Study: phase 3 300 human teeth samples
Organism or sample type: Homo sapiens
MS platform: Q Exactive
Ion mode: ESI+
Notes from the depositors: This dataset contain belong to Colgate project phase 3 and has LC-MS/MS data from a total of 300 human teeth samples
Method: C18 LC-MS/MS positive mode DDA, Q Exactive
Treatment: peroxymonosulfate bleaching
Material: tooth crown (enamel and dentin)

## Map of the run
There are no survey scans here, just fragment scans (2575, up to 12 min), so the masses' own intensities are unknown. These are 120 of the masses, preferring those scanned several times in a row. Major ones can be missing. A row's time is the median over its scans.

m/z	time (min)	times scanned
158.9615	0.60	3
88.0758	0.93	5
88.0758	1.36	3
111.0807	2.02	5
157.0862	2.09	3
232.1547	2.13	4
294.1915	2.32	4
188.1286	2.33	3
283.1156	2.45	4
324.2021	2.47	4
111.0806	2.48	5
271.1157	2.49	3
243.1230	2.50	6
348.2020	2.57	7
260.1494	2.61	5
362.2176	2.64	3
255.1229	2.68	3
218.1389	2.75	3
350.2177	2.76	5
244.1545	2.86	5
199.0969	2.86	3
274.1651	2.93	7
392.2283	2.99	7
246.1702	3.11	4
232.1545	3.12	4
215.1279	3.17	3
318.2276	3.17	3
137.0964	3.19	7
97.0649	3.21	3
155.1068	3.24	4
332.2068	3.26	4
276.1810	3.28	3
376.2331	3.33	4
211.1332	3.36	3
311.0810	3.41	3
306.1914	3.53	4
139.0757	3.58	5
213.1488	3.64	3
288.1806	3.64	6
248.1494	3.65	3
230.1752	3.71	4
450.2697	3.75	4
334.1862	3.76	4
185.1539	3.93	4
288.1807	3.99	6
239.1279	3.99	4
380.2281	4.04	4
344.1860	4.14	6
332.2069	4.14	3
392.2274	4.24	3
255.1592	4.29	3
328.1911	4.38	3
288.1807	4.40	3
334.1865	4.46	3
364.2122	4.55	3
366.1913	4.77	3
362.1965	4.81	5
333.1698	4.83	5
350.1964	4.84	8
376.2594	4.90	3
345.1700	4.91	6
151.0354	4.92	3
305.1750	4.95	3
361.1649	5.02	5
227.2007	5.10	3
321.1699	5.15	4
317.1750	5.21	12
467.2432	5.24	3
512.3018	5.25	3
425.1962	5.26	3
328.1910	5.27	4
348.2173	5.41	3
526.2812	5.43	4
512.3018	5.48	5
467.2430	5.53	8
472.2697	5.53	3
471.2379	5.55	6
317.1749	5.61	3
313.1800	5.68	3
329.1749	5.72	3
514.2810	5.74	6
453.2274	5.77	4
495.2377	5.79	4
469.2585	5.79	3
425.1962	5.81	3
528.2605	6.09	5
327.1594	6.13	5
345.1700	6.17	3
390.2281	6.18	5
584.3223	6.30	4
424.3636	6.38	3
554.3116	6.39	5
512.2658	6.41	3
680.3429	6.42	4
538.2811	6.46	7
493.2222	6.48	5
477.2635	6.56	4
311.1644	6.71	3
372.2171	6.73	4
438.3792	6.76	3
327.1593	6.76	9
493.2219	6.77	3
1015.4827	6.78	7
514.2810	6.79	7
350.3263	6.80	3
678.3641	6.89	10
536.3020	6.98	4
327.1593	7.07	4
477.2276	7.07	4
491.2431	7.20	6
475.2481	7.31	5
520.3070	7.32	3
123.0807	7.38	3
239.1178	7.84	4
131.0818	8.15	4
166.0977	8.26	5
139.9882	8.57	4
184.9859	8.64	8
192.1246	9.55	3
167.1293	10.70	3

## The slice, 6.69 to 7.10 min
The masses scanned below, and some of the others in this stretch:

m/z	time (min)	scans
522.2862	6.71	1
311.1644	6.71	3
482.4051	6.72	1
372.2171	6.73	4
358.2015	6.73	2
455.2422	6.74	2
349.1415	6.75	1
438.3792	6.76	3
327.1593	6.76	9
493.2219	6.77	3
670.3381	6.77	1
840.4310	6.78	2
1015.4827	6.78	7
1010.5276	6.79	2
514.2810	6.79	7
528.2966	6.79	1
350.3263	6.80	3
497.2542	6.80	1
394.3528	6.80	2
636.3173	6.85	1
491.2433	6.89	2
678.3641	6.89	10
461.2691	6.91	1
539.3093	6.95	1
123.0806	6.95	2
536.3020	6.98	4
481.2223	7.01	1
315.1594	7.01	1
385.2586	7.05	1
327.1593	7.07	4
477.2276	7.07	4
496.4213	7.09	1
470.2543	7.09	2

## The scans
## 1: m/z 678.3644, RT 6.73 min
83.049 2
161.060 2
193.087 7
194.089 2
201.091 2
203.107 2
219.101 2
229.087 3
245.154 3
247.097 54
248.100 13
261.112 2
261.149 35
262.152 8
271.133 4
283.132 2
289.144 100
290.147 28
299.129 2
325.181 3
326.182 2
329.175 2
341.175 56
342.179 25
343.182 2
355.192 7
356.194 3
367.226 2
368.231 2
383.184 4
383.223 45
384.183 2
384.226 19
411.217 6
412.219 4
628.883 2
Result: Ion formula probably C39H52NO9+. Confidence 0.55.
Peak formulas, by exact mass:
  m/z 193.087 C11H13O3+
  m/z 247.097 C14H15O4+
  m/z 261.149 C16H21O3+
  m/z 271.133 C17H19O3+
  m/z 289.144 C17H21O4+
  m/z 341.175 C21H25O4+
  m/z 355.192 C22H27O4+
  m/z 383.223 C24H31O4+
  m/z 411.217 C25H31O5+

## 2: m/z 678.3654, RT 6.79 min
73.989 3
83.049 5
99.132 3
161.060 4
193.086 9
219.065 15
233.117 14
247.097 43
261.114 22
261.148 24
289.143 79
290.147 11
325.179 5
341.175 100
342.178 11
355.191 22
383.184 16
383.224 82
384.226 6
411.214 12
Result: Ion formula probably C39H52NO9+. Confidence 0.55.
Peak formulas, by exact mass:
  m/z 83.049 C5H7O+
  m/z 193.086 C11H13O3+
  m/z 219.065 C12H11O4+
  m/z 233.117 C14H17O3+
  m/z 247.097 C14H15O4+
  m/z 261.148 C16H21O3+
  m/z 289.143 C17H21O4+
  m/z 325.179 C21H25O3+
  m/z 341.175 C21H25O4+
  m/z 355.191 C22H27O4+
  m/z 383.224 C27H29NO+•

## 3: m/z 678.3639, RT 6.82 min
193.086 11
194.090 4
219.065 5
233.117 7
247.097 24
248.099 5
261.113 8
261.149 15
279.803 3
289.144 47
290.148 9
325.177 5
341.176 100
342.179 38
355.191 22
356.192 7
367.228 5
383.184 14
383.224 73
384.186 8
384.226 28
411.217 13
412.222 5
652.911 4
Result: Ion formula probably C39H52NO9+. Confidence 0.55.
Peak formulas, by exact mass:
  m/z 193.086 C11H13O3+
  m/z 219.065 C12H11O4+
  m/z 233.117 C14H17O3+
  m/z 247.097 C14H15O4+
  m/z 261.113 C15H17O4+
  m/z 261.149 C16H21O3+
  m/z 289.144 C17H21O4+
  m/z 341.176 C21H25O4+
  m/z 355.191 C22H27O4+
  m/z 367.228 C24H31O3+
  m/z 383.224 C27H29NO+•
  m/z 411.217 C25H31O5+

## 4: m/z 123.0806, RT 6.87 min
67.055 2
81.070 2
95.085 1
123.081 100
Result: Ion C8H11O+, likely [M+H]+ of C8H10O; structure open. Confidence 0.96.
Peak formulas, by exact mass:
  m/z 67.055 C5H7+ (loss of C3H4O)
  m/z 81.070 C6H9+ (loss of C2H2O)
  m/z 95.085 C7H11+ (loss of CO)
Possible structures for C8H10O [M+H]+ (probability):
  4-Ethylphenol, CCc1ccc(O)cc1 0.09
  2-Phenylethanol, OCCc1ccccc1 0.04
  2-Ethylphenol, CCc1ccccc1O 0.03
  2-Methylbenzyl alcohol, Cc1ccccc1CO 0.03
  other 0.81

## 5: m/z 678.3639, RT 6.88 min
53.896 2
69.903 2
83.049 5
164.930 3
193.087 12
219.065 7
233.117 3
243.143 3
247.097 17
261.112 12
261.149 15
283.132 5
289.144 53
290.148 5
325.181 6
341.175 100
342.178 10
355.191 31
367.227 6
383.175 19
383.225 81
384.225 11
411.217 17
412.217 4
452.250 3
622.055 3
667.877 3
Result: Ion formula probably C39H52NO9+. Confidence 0.55.
Peak formulas, by exact mass:
  m/z 83.049 C5H7O+
  m/z 193.087 C11H13O3+
  m/z 219.065 C12H11O4+
  m/z 247.097 C14H15O4+
  m/z 261.112 C15H17O4+
  m/z 261.149 C16H21O3+
  m/z 289.144 C17H21O4+
  m/z 325.181 C21H25O3+
  m/z 341.175 C21H25O4+
  m/z 355.191 C22H27O4+
  m/z 367.227 C24H31O3+
  m/z 383.225 C27H29NO+•
  m/z 411.217 C25H31O5+

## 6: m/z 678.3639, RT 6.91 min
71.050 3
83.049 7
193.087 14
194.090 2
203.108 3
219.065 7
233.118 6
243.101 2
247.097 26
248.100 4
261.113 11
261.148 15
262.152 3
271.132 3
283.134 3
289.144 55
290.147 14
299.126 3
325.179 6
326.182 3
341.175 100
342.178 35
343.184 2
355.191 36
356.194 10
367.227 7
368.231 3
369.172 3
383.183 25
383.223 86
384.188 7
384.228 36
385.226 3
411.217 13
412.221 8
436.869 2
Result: Ion formula probably C39H52NO9+. Confidence 0.55.
Peak formulas, by exact mass:
  m/z 83.049 C5H7O+
  m/z 193.087 C11H13O3+
  m/z 219.065 C12H11O4+
  m/z 233.118 C14H17O3+
  m/z 247.097 C14H15O4+
  m/z 261.113 C15H17O4+
  m/z 289.144 C17H21O4+
  m/z 325.179 C21H25O3+
  m/z 341.175 C21H25O4+
  m/z 355.191 C22H27O4+
  m/z 367.227 C24H31O3+
  m/z 383.223 C24H31O4+
  m/z 411.217 C25H31O5+

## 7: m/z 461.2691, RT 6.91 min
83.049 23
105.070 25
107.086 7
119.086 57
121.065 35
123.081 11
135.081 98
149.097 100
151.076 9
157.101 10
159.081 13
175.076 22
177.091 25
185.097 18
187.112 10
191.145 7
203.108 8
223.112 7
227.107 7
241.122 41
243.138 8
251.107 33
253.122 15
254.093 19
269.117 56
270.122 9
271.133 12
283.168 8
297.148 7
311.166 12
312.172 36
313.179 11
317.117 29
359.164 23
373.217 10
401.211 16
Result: Ion formula probably C30H37O4+. Confidence 0.64.
Peak formulas, by exact mass:
  m/z 83.049 C5H7O+
  m/z 105.070 C8H9+
  m/z 107.086 C8H11+
  m/z 119.086 C9H11+
  m/z 121.065 C8H9O+
  m/z 135.081 C9H11O+
  m/z 149.097 C10H13O+
  m/z 151.076 C9H11O2+
  m/z 157.101 C12H13+
  m/z 159.081 C11H11O+
  m/z 175.076 C11H11O2+
  m/z 177.091 C11H13O2+
  m/z 185.097 C13H13O+
  m/z 187.112 C13H15O+
  m/z 223.112 C16H15O+
  m/z 227.107 C15H15O2+
  m/z 241.122 C16H17O2+
  m/z 243.138 C16H19O2+
  m/z 251.107 C17H15O2+
  m/z 253.122 C17H17O2+
  m/z 254.093 C16H14O3+•
  m/z 269.117 C17H17O3+ (loss of C13H20O)
  m/z 271.133 C17H19O3+ (loss of C13H18O)
  m/z 311.166 C20H23O3+ (loss of C10H14O)
  m/z 312.172 C20H24O3+•
  m/z 313.179 C20H25O3+ (loss of C10H12O)
  m/z 317.117 C21H17O3+ (loss of C9H20O)
  m/z 359.164 C24H23O3+ (loss of C6H14O)
  m/z 373.217 C26H29O2+ (loss of C4H8O2)
  m/z 401.211 C27H29O3+ (loss of C3H8O)

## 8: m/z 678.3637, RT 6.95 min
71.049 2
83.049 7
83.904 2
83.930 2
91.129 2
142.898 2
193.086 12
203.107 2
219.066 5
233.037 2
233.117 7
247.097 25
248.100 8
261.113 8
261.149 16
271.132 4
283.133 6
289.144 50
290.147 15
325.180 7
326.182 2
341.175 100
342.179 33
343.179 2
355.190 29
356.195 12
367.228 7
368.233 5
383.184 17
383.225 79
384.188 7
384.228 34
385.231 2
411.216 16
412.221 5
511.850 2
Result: Ion formula probably C39H52NO9+. Confidence 0.55.
Peak formulas, by exact mass:
  m/z 83.049 C5H7O+
  m/z 193.086 C11H13O3+
  m/z 219.066 C12H11O4+
  m/z 233.117 C14H17O3+
  m/z 247.097 C14H15O4+
  m/z 261.113 C15H17O4+
  m/z 261.149 C16H21O3+
  m/z 283.133 C18H19O3+
  m/z 289.144 C17H21O4+
  m/z 325.180 C21H25O3+
  m/z 341.175 C21H25O4+
  m/z 355.190 C22H27O4+
  m/z 367.228 C24H31O3+
  m/z 383.225 C27H29NO+•
  m/z 411.216 C25H31O5+

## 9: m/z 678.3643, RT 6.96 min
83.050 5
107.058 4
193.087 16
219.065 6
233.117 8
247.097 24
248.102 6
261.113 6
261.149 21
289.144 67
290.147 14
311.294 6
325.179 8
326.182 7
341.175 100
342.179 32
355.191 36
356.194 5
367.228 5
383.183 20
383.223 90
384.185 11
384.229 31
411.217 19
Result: Ion formula probably C39H52NO9+. Confidence 0.55.
Peak formulas, by exact mass:
  m/z 83.050 C5H7O+
  m/z 193.087 C11H13O3+
  m/z 219.065 C12H11O4+
  m/z 233.117 C14H17O3+
  m/z 247.097 C14H15O4+
  m/z 261.113 C15H17O4+
  m/z 261.149 C16H21O3+
  m/z 289.144 C17H21O4+
  m/z 326.182 C13H28NO8+
  m/z 341.175 C21H25O4+
  m/z 355.191 C22H27O4+
  m/z 367.228 C24H31O3+
  m/z 383.223 C24H31O4+
  m/z 384.229 C24H32O4+•
  m/z 411.217 C25H31O5+

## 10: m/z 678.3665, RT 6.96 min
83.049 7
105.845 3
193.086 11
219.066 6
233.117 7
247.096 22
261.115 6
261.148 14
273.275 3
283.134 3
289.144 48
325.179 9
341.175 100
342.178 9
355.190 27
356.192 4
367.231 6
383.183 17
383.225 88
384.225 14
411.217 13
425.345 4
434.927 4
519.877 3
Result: Ion formula probably C39H52NO9+. Confidence 0.55.
Peak formulas, by exact mass:
  m/z 83.049 C5H7O+
  m/z 193.086 C11H13O3+
  m/z 219.066 C12H11O4+
  m/z 247.096 C14H15O4+
  m/z 261.148 C16H21O3+
  m/z 289.144 C17H21O4+
  m/z 325.179 C21H25O3+
  m/z 341.175 C21H25O4+
  m/z 355.190 C22H27O4+
  m/z 383.225 C27H29NO+•
  m/z 411.217 C25H31O5+

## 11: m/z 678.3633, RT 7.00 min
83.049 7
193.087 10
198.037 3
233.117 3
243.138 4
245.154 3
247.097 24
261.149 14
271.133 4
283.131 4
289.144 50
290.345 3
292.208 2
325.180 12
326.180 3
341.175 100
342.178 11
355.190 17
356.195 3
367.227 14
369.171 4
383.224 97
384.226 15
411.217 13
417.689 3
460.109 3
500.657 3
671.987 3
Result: Ion formula probably C39H52NO9+. Confidence 0.55.
Peak formulas, by exact mass:
  m/z 83.049 C5H7O+
  m/z 193.087 C11H13O3+
  m/z 247.097 C14H15O4+
  m/z 261.149 C16H21O3+
  m/z 271.133 C17H19O3+
  m/z 289.144 C17H21O4+
  m/z 325.180 C21H25O3+
  m/z 341.175 C21H25O4+
  m/z 355.190 C22H27O4+
  m/z 367.227 C24H31O3+
  m/z 369.171 C22H25O5+
  m/z 383.224 C24H31O4+
  m/z 411.217 C25H31O5+

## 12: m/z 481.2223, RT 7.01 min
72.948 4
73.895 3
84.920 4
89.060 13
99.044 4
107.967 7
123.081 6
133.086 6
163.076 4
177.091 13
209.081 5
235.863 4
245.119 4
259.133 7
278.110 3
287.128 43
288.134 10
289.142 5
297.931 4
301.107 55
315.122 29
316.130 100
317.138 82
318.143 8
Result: By mass alone: 133.086 C6H13O3+, 89.060 C4H9O2+. No confident formula. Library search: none.

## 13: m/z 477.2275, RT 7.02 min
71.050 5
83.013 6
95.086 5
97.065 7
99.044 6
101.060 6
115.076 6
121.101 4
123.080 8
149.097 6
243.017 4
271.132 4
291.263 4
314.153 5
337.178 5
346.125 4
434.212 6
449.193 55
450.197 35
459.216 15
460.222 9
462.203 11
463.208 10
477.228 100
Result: Losses from the precursor: H2O to 459.216. By mass alone: 149.097 C10H13O+, 121.101 C9H13+, 115.076 C6H11O2+, 101.060 C5H9O2+, 99.044 C5H7O2+, 97.065 C6H9O+, 95.086 C7H11+, 83.013 C4H3O2+, 71.050 C4H7O+. No confident formula. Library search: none.

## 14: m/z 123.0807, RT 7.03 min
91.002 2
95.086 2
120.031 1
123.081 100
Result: Composition C8H11O+; not identified further. Possibly formed in the source.

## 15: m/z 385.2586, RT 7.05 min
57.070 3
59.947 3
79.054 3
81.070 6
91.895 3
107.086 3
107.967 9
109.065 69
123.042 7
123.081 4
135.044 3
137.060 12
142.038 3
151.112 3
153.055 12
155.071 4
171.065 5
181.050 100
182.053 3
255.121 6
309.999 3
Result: Ion C21H37O6+, likely [M+H]+ of C21H36O6; structure open. Confidence 0.96.
Peak formulas, by exact mass:
  m/z 81.070 C6H9+
  m/z 109.065 C7H9O+
  m/z 137.060 C8H9O2+
  m/z 153.055 C8H9O3+
  m/z 171.065 C8H11O4+
  m/z 181.050 C9H9O4+
Possible structures for C21H36O6 [M+H]+ (probability):
  tributyl cyclohexane-1,2,3-tricarboxylate, CCCCOC(=O)C1CCCC(C(=O)OCCCC)C1C(=O)OCCCC 0.22
  tributyl cyclohexane-1,2,4-tricarboxylate, CCCCOC(=O)C1CCC(C(=O)OCCCC)C(C(=O)OCCCC)C1 0.15
  tris(2-methylpropyl) cyclohexane-1,2,3-tricarboxylate, CC(C)COC(=O)C1CCCC(C(=O)OCC(C)C)C1C(=O)OCC(C)C 0.09
  tributyl cyclohexane-1,3,5-tricarboxylate, CCCCOC(=O)C1CC(C(=O)OCCCC)CC(C(=O)OCCCC)C1 0.06
  tris(2-methylpropyl) cyclohexane-1,2,4-tricarboxylate, CC(C)COC(=O)C1CCC(C(=O)OCC(C)C)C(C(=O)OCC(C)C)C1 0.06
  other 0.42

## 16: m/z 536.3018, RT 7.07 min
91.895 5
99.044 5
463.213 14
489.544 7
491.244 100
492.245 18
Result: Losses from the precursor: C2H7N to 491.244. By mass alone: 99.044 C5H7O2+. Candidate ion formulas, none certain: C32H42NO6+, score 0.34. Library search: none.

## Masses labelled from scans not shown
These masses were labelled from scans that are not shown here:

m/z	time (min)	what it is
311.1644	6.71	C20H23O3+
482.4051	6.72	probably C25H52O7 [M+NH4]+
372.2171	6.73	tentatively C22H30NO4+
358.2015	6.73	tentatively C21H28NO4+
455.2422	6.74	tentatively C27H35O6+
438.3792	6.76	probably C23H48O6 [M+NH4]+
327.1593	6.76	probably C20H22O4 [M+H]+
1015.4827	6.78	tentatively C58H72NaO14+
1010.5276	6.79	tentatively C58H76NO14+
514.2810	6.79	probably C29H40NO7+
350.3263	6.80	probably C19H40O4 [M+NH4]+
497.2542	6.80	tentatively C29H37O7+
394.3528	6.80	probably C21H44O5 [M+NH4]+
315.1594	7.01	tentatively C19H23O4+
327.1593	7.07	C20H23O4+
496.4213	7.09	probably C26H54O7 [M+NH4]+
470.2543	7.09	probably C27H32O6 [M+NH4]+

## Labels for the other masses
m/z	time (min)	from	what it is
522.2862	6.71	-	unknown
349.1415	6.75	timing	probably [M+Na]+ of the molecule that gives 327.1593 (C20H22O4)
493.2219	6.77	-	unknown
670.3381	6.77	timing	probably [2M+NH4]+ of the molecule that gives 327.1593 (C20H22O4)
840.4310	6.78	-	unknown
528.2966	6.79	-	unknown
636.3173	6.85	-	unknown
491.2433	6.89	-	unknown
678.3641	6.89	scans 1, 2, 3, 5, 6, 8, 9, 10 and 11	tentatively C39H52NO9+
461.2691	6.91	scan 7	tentatively C30H37O4+
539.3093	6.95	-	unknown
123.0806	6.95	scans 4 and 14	probably C8H10O [M+H]+
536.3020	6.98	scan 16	unknown
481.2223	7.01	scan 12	unknown
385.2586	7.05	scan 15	probably C21H36O6 [M+H]+
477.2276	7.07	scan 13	unknown

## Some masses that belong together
- At 6.76 min, 3 masses probably come from one molecule, C20H22O4: 327.1593 [M+H]+, 349.1415 [M+Na]+ and 670.3381 [2M+NH4]+.